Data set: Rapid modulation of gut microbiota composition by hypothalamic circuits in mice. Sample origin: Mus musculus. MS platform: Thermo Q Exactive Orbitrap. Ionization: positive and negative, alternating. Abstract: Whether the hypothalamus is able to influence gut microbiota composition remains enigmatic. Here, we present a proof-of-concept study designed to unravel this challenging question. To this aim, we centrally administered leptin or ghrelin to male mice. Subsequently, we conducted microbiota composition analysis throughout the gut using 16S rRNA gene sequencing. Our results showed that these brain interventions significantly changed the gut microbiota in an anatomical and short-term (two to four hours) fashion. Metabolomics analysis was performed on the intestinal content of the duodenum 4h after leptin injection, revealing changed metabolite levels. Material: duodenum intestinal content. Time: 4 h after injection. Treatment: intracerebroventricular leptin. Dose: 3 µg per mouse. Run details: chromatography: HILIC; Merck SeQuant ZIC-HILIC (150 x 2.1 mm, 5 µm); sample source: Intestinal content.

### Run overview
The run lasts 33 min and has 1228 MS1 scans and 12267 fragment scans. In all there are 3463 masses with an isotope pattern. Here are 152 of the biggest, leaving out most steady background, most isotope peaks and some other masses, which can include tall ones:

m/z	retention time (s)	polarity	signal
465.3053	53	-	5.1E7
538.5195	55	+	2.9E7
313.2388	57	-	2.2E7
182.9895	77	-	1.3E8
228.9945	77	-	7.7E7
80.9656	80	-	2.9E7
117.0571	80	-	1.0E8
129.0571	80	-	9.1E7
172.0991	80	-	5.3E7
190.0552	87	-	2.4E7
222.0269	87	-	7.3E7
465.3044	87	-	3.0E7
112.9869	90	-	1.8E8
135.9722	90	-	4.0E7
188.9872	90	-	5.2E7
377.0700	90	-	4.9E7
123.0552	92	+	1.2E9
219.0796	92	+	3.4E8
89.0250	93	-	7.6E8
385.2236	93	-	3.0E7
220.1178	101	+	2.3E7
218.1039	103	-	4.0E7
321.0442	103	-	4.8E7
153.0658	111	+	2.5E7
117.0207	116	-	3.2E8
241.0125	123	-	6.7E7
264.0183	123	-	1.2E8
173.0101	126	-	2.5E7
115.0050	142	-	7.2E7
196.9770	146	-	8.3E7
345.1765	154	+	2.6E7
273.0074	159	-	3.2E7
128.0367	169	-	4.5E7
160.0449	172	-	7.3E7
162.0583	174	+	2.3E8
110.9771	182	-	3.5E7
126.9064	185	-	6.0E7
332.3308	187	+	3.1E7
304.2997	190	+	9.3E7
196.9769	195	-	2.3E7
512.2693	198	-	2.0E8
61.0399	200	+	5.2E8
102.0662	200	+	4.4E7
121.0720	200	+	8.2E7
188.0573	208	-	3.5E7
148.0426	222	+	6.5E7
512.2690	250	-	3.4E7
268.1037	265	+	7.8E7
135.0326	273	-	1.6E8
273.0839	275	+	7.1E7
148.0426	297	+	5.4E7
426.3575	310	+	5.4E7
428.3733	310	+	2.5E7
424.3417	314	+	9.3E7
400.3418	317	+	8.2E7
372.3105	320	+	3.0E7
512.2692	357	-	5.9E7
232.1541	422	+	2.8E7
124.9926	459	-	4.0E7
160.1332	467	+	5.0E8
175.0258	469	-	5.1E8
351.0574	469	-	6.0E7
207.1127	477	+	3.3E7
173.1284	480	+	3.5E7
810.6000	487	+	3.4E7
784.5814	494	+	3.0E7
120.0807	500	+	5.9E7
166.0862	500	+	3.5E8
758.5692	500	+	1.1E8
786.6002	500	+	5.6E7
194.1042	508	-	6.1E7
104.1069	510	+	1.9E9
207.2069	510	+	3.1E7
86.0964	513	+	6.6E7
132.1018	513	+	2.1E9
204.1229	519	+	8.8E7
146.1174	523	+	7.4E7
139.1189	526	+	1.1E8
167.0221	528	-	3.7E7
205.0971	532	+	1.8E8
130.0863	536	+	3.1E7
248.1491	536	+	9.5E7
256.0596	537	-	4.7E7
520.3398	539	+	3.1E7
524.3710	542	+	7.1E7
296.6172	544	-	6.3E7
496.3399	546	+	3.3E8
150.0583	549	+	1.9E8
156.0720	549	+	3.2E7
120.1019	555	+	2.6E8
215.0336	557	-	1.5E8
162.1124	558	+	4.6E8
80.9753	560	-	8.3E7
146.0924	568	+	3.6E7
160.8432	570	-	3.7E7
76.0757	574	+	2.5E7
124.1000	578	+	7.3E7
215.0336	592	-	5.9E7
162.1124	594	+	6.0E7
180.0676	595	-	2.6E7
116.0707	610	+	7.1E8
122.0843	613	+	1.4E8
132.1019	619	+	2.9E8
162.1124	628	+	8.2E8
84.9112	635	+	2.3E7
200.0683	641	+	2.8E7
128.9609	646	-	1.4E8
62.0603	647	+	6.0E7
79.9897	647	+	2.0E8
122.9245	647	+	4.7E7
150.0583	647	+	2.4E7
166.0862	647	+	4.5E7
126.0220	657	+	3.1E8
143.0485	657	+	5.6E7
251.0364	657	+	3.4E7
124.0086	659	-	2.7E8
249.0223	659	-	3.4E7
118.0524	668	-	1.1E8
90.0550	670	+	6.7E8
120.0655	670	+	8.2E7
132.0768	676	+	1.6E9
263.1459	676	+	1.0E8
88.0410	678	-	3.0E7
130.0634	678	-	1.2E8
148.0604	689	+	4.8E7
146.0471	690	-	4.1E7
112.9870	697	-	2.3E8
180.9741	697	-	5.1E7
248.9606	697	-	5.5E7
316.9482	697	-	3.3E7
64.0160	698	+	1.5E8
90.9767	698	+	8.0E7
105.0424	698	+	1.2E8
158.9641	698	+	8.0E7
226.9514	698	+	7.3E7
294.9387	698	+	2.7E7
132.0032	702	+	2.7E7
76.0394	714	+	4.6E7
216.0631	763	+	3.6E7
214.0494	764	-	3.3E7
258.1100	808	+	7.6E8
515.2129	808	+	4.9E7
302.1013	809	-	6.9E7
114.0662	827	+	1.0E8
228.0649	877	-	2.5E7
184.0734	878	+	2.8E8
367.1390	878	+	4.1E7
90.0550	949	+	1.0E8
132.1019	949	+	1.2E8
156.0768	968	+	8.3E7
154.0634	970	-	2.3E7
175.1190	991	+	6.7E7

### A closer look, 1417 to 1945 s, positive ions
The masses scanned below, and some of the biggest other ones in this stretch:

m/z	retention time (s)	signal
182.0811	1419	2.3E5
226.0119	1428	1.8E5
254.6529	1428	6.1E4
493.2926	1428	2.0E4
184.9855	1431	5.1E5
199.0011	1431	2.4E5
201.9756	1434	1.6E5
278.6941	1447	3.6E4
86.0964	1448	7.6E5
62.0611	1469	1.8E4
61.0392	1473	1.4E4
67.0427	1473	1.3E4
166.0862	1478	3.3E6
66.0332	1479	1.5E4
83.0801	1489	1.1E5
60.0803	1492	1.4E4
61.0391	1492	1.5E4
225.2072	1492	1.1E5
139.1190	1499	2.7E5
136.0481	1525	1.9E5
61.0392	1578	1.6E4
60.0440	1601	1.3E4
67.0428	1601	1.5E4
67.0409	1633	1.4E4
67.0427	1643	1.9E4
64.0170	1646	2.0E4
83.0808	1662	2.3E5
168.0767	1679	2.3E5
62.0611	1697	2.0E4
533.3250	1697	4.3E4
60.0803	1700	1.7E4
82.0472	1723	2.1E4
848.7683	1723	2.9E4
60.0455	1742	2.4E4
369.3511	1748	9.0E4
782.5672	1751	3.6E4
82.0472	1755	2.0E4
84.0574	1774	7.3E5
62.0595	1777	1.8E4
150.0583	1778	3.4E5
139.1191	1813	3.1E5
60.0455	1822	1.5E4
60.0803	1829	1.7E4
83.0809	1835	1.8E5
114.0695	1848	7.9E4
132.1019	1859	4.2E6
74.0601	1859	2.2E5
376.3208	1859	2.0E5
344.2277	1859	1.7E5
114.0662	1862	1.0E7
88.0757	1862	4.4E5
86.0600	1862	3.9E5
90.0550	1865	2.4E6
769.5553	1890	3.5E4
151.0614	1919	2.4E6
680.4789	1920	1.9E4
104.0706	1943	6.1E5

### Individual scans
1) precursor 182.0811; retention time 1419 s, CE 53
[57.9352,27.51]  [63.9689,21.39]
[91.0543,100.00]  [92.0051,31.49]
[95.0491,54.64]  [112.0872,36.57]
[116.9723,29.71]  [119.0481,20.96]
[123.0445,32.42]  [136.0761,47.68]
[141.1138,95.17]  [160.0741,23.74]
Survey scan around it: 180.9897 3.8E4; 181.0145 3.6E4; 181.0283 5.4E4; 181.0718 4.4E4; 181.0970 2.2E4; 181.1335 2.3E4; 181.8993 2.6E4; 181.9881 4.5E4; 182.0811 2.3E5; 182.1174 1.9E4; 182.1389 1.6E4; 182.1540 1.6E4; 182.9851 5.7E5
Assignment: Ion formula C9H12NO3+; adduct and structure open. A better scan would help confirm this.

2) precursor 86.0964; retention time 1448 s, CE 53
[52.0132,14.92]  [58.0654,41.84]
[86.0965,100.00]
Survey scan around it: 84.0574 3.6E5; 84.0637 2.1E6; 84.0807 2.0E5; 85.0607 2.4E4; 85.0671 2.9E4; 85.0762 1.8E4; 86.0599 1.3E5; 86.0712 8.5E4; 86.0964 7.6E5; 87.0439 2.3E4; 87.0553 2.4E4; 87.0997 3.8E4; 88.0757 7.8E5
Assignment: Ion formula C5H12N+; adduct and structure open. A better scan would help confirm this.
Possible structures for C5H11N [M+H]+ (probability):
  pentan-2-imine, CCCC(C)=N: 0.12
  something else: 0.88

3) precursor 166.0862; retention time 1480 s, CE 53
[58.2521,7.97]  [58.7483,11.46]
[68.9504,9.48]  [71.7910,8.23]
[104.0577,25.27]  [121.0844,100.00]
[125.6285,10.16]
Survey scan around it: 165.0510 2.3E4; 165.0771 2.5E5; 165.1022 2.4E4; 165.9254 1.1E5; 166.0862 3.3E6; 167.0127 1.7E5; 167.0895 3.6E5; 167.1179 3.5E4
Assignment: Best ion formula, uncertain: C9H12NO2+. Much of the strong signal is not assigned to this ion.

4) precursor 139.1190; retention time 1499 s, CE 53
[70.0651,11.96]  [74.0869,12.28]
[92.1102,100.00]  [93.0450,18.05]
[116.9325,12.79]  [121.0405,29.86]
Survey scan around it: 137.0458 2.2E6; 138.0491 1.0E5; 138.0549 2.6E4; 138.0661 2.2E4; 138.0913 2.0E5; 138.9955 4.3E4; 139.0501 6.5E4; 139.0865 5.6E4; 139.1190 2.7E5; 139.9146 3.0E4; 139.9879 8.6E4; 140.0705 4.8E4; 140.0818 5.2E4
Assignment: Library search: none. No confident formula.

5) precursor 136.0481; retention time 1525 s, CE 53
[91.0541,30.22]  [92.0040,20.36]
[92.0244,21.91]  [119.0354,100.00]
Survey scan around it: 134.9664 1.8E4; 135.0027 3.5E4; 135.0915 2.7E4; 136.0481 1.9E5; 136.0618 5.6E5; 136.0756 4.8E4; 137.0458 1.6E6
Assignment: Ion formula C4H7N3NaO+; adduct and structure open. This ion alone may not settle the call. The spectrum may be mixed.

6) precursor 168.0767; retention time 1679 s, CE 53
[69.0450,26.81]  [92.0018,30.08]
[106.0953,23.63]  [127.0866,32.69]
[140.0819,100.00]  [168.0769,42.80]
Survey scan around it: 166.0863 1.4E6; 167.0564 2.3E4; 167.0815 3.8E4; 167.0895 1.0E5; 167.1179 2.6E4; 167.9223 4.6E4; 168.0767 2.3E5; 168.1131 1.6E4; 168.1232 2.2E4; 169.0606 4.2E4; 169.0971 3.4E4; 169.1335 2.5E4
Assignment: Fragments: 140.0819 C6H10N3O+, 69.0450 C3H5N2+. Best ion formula, uncertain: C7H10N3O2+.
Possible structures for C7H9N3O2 [M+H]+ (probability):
  N-(5-formyl-1-methylimidazol-4-yl)-N-methylformamide, CN(C=O)c1ncn(C)c1C=O: 0.27
  6-amino-3-methyl-1,5-dihydropyrrolo[2,3-b][1,4]oxazin-2-one, CC1Oc2[nH]c(N)cc2NC1=O: 0.07
  something else: 0.66

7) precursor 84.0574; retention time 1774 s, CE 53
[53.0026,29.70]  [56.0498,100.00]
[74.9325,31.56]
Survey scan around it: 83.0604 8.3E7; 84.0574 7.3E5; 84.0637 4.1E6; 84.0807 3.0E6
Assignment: Likely formula C3H5N3 ([M+H]+, ion C3H6N3+). The spectrum may be mixed.

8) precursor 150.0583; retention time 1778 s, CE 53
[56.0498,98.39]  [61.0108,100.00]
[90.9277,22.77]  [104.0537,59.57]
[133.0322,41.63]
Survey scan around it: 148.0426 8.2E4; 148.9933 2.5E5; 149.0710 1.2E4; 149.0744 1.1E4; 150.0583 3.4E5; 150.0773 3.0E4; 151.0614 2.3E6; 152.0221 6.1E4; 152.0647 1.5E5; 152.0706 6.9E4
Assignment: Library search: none. No confident formula. Mass differences fit NH3 to 133.0322, CH2O2 to 104.0537. By mass alone: 56.0498 C3H6N+.

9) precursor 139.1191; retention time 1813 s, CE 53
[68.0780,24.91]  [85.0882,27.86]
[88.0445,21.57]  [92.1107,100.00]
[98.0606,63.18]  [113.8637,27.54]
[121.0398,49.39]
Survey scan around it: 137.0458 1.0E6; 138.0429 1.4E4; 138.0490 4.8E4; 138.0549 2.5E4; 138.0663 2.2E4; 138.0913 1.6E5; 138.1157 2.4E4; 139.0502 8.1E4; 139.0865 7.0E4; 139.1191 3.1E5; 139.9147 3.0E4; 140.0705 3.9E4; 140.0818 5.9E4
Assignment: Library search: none. No confident formula. Mass differences fit 3 H2O to 85.0882.

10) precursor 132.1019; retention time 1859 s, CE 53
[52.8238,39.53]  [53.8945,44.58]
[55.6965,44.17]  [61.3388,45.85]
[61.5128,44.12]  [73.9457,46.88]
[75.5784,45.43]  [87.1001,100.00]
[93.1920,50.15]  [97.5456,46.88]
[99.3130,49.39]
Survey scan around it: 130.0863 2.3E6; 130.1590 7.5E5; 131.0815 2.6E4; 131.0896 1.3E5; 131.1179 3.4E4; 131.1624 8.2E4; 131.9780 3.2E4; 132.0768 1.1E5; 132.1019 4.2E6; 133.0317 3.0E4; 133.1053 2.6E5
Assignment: Ion formula C6H14NO2+; adduct and structure open. Much of the strong signal is not assigned to this ion.

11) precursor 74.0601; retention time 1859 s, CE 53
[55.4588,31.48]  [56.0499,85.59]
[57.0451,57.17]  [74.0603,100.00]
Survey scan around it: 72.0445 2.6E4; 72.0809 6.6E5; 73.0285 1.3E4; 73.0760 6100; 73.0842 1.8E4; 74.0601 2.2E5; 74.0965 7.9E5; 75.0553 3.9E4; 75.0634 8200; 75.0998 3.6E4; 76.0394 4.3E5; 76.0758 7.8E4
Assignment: Likely formula C3H7NO ([M+H]+, ion C3H8NO+). The spectrum may be mixed.

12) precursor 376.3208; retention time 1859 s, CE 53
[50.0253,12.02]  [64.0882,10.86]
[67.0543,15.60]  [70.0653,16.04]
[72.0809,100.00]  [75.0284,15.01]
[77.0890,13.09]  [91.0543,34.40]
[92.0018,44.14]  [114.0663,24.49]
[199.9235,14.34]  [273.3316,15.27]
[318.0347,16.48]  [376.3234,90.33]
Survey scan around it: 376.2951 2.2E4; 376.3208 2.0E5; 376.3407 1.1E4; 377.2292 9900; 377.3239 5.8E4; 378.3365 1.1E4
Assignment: Likely formula C24H41NO2 ([M+H]+, ion C24H42NO2+). A better scan would help confirm this.
Possible structures for C24H41NO2 [M+H]+ (probability):
  CCCCCC=CCC=CCC=CCC=CCCCC(=O)OCCN(C)C: 0.44
  CCCCCCC#CC1CCCC1CC=CCCCC(=O)OCCN(C)C: 0.13
  N-(4-hydroxybutyl)icosa-5,8,11,14-tetraenamide, CCCCCC=CCC=CCC=CCC=CCCCC(=O)NCCCCO: 0.06
  something else: 0.37

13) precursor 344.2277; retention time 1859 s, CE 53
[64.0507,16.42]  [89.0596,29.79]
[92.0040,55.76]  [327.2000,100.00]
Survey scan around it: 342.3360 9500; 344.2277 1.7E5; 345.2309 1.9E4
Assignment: Ion formula C14H34NO8+; adduct and structure open. A better scan would help confirm this.

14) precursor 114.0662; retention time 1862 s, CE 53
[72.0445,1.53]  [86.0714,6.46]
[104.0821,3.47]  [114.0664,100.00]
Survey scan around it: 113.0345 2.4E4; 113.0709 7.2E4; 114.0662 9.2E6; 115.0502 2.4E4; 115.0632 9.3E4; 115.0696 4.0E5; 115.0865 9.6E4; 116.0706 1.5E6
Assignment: Peaks explained: 86.0714 C3H8N3+, 72.0445 C3H6NO+. [M+H]+ of C4H7N3O, probably Creatinine, CN1CC(=O)NC1=N.
Possible structures (probability):
  Creatinine, CN1CC(=O)NC1=N as [M+H]+: 0.71
  Creatine, CN(CC(=O)O)C(=N)N as [M+H-H2O]+: 0.05
  something else: 0.24

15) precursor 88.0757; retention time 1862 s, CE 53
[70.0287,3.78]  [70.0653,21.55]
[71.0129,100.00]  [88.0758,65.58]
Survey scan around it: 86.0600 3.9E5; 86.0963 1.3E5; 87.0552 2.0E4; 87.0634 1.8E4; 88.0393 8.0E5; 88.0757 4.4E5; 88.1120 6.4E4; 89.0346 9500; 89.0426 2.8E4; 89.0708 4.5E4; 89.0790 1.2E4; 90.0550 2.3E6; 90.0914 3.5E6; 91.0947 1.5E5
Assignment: Ion formula C4H10NO+; adduct and structure open. A better scan would help confirm this. The spectrum may be mixed.

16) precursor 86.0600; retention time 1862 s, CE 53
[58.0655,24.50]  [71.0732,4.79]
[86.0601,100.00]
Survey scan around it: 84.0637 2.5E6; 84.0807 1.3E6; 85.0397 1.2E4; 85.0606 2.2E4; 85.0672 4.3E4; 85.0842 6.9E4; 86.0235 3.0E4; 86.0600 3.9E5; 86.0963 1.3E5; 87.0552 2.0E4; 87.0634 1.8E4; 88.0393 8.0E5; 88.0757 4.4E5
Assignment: Likely formula C4H7NO ([M+H]+, ion C4H8NO+). A better scan would help confirm this.
Possible structures (probability):
  2-Pyrrolidinone, OC1=NCCC1 as [M+H]+: 0.13
  1,1-dimethylaziridin-1-ium-2-one, C[N+]1(C)CC1=O as [M]+: 0.05
  1-(aziridin-1-yl)ethanone, CC(=O)N1CC1 as [M+H]+: 0.04
  Methacrylamide, C=C(C)C(N)=O as [M+H]+: 0.03
  1,3-dimethylaziridin-2-one, CC1C(=O)N1C as [M+H]+: 0.03
  something else: 0.72

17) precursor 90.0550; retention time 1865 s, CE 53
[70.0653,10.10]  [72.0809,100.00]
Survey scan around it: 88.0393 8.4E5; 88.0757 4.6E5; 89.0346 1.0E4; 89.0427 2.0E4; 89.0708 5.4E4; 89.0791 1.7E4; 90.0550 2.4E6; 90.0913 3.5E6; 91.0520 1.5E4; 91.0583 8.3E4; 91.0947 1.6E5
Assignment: Ion formula C3H8NO2+; adduct and structure open. Much of the strong signal is not assigned to this ion. The spectrum may be mixed.

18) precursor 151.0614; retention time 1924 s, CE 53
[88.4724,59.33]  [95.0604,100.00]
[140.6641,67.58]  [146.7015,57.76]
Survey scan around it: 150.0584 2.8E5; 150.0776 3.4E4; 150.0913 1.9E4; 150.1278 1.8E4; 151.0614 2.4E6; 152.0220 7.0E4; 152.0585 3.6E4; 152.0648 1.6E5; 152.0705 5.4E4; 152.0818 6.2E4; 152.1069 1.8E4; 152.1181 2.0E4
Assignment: Ion formula C6H7N4O+; adduct and structure open. A better scan would help confirm this. Much of the strong signal is not assigned to this ion.

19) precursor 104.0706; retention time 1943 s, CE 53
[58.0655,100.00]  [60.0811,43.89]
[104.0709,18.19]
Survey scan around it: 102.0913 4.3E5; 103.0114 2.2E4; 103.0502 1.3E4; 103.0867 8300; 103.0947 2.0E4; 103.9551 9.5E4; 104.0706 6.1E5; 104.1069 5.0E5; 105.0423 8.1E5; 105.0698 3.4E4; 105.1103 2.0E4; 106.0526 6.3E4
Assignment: Peaks explained: 60.0811 C3H10N+, 58.0655 C3H8N+. Likely formula C4H9NO2 ([M+H]+, ion C4H10NO2+). Class: Carboxylic acids and derivatives.
Possible structures for C4H9NO2 [M+H]+ (probability):
  Dimethylglycine, CN(C)CC(=O)O: 0.27
  N-Ethylglycine, CCNCC(=O)O: 0.04
  something else: 0.69

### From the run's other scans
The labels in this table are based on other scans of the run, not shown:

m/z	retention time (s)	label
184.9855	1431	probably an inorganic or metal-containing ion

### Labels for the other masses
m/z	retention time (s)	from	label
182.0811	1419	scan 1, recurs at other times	probably C9H12NO3+ (perhaps background, or a peak's tail)
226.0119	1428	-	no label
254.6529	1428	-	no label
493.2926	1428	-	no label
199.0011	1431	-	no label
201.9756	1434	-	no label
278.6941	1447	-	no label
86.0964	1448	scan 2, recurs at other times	probably C5H12N+ (perhaps background, or a peak's tail)
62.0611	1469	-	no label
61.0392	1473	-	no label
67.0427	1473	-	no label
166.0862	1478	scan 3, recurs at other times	tentatively C9H12NO2+ (the spectrum may be mixed) (perhaps background, or a peak's tail)
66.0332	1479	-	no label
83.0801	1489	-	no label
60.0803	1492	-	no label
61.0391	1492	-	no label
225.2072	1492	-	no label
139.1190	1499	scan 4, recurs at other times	no label (perhaps background, or a peak's tail)
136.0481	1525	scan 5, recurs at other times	probably C4H7N3NaO+ (the spectrum may be mixed) (perhaps background, or a peak's tail)
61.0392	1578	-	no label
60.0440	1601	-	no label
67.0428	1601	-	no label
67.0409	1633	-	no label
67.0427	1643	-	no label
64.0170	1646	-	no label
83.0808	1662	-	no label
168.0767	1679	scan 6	tentatively C7H10N3O2+
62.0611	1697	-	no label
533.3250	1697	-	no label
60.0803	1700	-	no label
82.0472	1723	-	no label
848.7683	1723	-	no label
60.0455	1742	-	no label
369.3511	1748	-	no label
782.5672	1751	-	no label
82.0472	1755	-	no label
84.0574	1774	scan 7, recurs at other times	probably C3H5N3 [M+H]+ (the spectrum may be mixed) (perhaps background, or a peak's tail)
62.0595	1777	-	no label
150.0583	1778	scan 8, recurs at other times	no label (perhaps background, or a peak's tail)
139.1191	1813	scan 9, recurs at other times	no label (perhaps background, or a peak's tail)
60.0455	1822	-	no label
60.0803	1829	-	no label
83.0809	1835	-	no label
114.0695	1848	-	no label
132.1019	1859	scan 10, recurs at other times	probably C6H14NO2+ (the spectrum may be mixed) (perhaps background, or a peak's tail)
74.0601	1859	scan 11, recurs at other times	probably C3H7NO [M+H]+ (the spectrum may be mixed) (perhaps background, or a peak's tail)
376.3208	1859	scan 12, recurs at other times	probably C24H41NO2 [M+H]+ (perhaps background, or a peak's tail)
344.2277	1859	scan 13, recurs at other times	probably C14H34NO8+ (perhaps background, or a peak's tail)
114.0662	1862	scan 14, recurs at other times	likely Creatinine, C4H7N3O [M+H]+ (perhaps background, or a peak's tail)
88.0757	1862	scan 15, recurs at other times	probably C4H10NO+ (the spectrum may be mixed) (perhaps background, or a peak's tail)
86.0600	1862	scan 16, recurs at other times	probably C4H7NO [M+H]+ (perhaps background, or a peak's tail)
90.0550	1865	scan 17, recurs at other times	probably C3H8NO2+ (the spectrum may be mixed) (perhaps background, or a peak's tail)
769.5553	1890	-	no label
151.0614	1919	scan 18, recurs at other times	probably C6H7N4O+ (the spectrum may be mixed) (perhaps background, or a peak's tail)
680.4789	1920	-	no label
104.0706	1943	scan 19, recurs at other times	probably C4H9NO2 [M+H]+ (perhaps background, or a peak's tail)